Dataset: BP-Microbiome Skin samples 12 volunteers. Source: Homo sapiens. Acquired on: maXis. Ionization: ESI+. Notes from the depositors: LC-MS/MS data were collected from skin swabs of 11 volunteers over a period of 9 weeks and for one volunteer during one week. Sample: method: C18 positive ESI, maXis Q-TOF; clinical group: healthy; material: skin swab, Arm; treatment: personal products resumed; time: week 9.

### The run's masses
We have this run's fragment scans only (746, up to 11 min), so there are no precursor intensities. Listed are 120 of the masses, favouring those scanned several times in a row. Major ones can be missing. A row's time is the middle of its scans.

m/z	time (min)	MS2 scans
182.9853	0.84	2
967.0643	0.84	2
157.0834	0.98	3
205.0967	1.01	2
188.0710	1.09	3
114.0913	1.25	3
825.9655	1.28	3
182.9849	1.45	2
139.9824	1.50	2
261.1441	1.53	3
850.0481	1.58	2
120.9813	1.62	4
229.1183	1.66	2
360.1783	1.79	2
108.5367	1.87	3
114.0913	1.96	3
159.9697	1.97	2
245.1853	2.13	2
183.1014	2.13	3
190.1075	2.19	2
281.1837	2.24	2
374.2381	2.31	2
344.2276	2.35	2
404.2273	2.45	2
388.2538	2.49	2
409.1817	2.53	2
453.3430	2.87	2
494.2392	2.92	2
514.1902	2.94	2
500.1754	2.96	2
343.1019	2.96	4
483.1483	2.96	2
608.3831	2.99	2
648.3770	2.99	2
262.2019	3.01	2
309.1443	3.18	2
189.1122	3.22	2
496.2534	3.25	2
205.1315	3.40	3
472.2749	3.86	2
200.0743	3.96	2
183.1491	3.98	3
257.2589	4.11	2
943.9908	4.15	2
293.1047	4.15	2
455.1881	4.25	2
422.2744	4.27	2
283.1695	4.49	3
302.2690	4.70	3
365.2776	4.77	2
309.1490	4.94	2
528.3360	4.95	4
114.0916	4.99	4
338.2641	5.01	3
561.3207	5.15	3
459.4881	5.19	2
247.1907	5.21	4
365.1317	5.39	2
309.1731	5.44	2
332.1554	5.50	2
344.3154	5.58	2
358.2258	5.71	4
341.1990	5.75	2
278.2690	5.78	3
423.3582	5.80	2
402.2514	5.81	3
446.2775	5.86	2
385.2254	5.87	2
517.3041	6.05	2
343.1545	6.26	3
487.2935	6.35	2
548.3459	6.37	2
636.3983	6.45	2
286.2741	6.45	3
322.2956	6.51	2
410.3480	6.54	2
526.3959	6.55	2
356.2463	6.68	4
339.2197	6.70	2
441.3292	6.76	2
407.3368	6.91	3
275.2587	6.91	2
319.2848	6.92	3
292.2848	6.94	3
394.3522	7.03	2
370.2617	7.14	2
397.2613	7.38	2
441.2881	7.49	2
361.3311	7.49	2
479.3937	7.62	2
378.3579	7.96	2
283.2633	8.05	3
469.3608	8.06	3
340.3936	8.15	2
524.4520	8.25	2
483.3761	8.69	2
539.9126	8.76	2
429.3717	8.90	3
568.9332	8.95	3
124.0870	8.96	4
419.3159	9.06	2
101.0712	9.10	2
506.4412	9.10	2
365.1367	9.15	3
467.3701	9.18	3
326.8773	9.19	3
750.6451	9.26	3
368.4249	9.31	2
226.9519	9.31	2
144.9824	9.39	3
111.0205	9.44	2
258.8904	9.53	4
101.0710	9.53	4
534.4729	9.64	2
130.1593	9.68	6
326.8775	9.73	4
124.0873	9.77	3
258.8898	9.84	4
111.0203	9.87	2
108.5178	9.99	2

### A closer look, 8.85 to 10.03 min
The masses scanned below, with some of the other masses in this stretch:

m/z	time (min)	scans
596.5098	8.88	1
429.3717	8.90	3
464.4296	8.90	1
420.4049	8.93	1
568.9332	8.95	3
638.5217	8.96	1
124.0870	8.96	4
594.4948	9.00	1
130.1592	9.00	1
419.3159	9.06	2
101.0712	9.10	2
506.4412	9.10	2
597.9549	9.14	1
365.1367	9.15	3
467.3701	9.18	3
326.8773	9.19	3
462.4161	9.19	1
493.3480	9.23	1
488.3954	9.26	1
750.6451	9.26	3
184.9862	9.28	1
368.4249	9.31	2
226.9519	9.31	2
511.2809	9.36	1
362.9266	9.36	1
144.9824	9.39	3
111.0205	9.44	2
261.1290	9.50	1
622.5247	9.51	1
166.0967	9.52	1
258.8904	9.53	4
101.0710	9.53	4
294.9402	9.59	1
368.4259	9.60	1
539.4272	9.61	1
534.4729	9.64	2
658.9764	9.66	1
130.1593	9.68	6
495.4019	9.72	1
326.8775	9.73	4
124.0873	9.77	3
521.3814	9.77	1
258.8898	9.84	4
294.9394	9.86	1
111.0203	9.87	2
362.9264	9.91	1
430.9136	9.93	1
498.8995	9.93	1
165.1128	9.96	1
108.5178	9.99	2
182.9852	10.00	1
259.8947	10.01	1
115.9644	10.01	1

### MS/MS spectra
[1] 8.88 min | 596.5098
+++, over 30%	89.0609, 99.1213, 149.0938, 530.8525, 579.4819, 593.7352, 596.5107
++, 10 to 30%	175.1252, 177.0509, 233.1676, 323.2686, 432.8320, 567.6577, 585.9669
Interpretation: Ion formula C32H70NO8+; adduct and structure open. This scan alone may not settle the call. Much of the strong signal is not assigned to this ion.

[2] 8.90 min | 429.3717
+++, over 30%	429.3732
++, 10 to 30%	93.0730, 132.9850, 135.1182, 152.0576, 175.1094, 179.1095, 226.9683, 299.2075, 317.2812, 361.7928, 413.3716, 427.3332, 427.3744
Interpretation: Ion formula probably C29H49O2+. Much of the strong signal is not assigned to this ion.

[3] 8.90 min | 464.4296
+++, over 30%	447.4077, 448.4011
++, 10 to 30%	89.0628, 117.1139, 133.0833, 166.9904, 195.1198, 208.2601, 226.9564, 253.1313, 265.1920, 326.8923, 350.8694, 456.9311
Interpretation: Ion formula probably C26H58NO5+. This scan alone may not settle the call. Much of the strong signal is not assigned to this ion.

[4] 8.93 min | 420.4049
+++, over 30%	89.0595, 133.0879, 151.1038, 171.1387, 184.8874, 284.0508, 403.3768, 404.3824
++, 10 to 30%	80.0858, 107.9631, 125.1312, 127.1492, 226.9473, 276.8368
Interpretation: Ion formula probably C24H54NO4+. Much of the strong signal is not assigned to this ion.

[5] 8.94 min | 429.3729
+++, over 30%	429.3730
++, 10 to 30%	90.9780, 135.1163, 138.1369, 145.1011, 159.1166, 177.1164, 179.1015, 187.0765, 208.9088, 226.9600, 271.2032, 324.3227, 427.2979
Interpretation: Ion formula probably C29H49O2+. Much of the strong signal is not assigned to this ion.

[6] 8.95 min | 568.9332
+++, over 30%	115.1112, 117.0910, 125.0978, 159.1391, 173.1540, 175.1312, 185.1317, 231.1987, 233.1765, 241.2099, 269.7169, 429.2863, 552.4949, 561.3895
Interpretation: Small ions: 159.1391 C9H19O2+.

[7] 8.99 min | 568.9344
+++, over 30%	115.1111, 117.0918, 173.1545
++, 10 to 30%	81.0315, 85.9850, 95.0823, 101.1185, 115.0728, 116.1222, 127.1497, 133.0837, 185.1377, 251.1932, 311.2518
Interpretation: Small ions: 117.0918 C6H13O2+.

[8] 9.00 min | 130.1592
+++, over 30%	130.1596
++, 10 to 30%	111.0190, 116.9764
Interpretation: Ion formula probably C8H20N+. This scan alone may not settle the call.

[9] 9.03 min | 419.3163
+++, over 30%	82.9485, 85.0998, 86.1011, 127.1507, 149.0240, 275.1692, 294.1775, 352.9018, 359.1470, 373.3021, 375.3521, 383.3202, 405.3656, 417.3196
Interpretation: Ion formula probably C26H43O4+. Much of the strong signal is not assigned to this ion.

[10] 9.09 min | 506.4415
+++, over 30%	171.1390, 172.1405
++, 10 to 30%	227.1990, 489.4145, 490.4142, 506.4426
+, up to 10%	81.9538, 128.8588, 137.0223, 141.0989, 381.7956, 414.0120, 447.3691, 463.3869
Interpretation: Neutral losses: NH3 to 489.4145. Small ions: 171.1390 C10H19O2+.

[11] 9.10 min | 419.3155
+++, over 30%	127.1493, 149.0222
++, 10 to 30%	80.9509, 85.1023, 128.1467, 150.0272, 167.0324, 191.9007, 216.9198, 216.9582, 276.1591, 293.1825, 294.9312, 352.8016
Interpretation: Ion formula probably C26H43O4+. Much of the strong signal is not assigned to this ion.

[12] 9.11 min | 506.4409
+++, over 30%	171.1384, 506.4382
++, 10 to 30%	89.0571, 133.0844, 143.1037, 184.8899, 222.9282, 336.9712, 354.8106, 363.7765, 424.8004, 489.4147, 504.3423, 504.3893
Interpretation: Ion formula probably C28H60NO6+. Much of the strong signal is not assigned to this ion.

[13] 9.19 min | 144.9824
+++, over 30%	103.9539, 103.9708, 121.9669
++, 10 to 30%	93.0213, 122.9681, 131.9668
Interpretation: Reads as inorganic or metal-containing ion.

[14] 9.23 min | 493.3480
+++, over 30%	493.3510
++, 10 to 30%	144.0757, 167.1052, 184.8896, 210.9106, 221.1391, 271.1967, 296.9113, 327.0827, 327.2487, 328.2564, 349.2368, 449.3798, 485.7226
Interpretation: Ion formula probably C27H50NaO6+. This ion alone may not settle the call. Much of the strong signal is not assigned to this ion.

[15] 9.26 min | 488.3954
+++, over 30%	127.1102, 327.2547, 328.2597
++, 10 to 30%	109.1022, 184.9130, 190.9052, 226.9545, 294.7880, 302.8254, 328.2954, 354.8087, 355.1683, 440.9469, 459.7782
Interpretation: Ion formula probably C27H54NO6+.

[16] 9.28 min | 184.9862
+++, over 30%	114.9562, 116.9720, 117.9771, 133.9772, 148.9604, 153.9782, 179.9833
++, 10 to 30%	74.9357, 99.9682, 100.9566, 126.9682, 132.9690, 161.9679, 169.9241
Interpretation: Reads as inorganic or metal-containing ion. This scan alone may not settle the call.

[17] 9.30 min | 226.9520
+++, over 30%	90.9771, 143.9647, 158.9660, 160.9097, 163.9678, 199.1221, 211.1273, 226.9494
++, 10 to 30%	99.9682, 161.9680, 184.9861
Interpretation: Reads as salt cluster ion. This scan alone may not settle the call.

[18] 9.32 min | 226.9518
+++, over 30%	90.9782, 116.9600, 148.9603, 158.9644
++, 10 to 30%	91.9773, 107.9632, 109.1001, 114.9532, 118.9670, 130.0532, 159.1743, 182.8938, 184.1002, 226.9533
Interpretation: Reads as salt cluster ion. This scan alone may not settle the call.

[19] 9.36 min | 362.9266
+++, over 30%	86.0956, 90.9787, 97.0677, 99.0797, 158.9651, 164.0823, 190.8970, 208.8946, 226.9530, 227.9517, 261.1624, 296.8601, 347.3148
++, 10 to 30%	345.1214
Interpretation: Reads as salt cluster ion. This scan alone may not settle the call.

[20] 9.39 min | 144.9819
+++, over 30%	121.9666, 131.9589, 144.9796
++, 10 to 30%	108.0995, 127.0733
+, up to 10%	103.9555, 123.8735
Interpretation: Reads as inorganic or metal-containing ion.

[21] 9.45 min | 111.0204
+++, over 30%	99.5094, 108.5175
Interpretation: Ion formula probably C2H8O3P+. This scan alone may not settle the call. Much of the strong signal is not assigned to this ion.

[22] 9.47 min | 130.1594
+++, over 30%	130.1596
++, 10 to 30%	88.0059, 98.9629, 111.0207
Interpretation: Ion formula probably C8H20N+. This scan alone may not settle the call.

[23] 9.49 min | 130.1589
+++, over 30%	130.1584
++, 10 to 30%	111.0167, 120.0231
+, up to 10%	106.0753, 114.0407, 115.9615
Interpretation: Ion formula probably C8H20N+.

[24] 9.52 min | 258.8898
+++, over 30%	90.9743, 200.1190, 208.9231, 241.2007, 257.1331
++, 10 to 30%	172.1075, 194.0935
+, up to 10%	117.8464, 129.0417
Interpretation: Reads as inorganic or metal-containing ion. This scan alone may not settle the call.

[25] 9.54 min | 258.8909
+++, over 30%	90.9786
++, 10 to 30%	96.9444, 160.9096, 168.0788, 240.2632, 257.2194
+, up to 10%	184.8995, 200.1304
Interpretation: Reads as inorganic or metal-containing ion. This scan alone may not settle the call.

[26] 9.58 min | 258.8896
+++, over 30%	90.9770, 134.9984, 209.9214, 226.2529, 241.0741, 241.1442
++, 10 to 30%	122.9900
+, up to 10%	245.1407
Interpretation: Reads as inorganic or metal-containing ion. This scan alone may not settle the call.

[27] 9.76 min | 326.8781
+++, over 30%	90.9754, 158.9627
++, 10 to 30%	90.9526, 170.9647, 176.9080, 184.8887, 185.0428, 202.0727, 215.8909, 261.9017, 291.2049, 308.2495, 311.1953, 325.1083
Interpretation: Reads as inorganic or metal-containing ion. This scan alone may not settle the call.

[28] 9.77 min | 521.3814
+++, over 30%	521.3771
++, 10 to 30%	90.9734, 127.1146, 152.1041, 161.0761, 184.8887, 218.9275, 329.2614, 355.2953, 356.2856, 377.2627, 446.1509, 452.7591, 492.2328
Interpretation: Ion formula probably C29H54NaO6+. This ion alone may not settle the call. Much of the strong signal is not assigned to this ion.

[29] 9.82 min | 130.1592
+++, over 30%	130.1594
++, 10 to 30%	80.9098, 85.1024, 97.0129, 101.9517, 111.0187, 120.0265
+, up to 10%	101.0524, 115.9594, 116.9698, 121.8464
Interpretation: Ion formula probably C8H20N+.

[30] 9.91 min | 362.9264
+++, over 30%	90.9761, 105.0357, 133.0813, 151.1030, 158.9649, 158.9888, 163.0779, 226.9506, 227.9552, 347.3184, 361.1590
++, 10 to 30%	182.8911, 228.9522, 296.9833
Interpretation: Reads as salt cluster ion. This scan alone may not settle the call.

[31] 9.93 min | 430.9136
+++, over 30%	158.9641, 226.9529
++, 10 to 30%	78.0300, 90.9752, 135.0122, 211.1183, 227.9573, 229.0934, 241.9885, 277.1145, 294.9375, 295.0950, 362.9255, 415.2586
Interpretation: Reads as salt cluster ion. This scan alone may not settle the call.

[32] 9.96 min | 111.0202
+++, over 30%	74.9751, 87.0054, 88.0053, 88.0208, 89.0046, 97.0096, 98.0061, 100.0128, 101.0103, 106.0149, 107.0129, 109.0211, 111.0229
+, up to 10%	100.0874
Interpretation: Ion formula probably C2H8O3P+. This scan alone may not settle the call. Much of the strong signal is not assigned to this ion.

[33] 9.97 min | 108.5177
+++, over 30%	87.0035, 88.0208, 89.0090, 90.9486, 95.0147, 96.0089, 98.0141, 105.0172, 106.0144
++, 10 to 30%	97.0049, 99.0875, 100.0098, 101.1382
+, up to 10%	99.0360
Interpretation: Unknown.

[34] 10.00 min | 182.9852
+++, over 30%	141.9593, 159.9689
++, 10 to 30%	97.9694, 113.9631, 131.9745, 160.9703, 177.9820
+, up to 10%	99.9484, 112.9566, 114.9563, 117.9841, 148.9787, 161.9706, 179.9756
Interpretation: Reads as inorganic or metal-containing ion.

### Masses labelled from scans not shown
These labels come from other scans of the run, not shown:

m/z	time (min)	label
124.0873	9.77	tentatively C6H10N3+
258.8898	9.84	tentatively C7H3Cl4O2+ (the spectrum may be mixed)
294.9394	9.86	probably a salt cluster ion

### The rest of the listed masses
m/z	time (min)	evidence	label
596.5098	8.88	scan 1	probably C32H70NO8+ (the spectrum may be mixed)
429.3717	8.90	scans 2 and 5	tentatively C29H49O2+ (the spectrum may be mixed)
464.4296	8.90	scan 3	tentatively C26H58NO5+ (the spectrum may be mixed)
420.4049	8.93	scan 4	tentatively C24H54NO4+ (the spectrum may be mixed)
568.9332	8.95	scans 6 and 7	not assigned
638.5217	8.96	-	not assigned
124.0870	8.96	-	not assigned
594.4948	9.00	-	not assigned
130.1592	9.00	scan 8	tentatively C8H20N+
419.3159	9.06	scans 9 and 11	tentatively C26H43O4+ (the spectrum may be mixed)
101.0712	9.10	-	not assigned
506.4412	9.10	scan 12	tentatively C28H60NO6+ (the spectrum may be mixed)
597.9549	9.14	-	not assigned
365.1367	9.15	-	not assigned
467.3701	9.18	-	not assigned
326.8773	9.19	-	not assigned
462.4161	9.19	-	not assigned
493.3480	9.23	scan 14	tentatively C27H50NaO6+ (the spectrum may be mixed)
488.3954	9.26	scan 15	tentatively C27H54NO6+
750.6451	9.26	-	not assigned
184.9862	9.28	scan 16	probably an inorganic or metal-containing ion
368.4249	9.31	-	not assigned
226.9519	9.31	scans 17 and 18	probably a salt cluster ion
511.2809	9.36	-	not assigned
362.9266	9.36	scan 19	probably a salt cluster ion
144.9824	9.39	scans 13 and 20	probably an inorganic or metal-containing ion
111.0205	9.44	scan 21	tentatively C2H8O3P+ (the spectrum may be mixed)
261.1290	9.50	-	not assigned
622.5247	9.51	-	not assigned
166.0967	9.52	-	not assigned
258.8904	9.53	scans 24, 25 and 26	probably an inorganic or metal-containing ion
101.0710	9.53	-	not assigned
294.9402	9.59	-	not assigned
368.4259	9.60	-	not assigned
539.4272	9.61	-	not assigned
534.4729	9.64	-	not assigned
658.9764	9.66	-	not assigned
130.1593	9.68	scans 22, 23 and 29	tentatively C8H20N+
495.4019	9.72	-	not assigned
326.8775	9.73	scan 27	probably an inorganic or metal-containing ion
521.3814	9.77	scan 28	tentatively C29H54NaO6+ (the spectrum may be mixed)
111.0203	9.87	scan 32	tentatively C2H8O3P+ (the spectrum may be mixed)
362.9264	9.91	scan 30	probably a salt cluster ion
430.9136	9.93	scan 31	probably a salt cluster ion
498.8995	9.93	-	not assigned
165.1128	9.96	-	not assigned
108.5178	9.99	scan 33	not assigned
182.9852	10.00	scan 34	probably an inorganic or metal-containing ion
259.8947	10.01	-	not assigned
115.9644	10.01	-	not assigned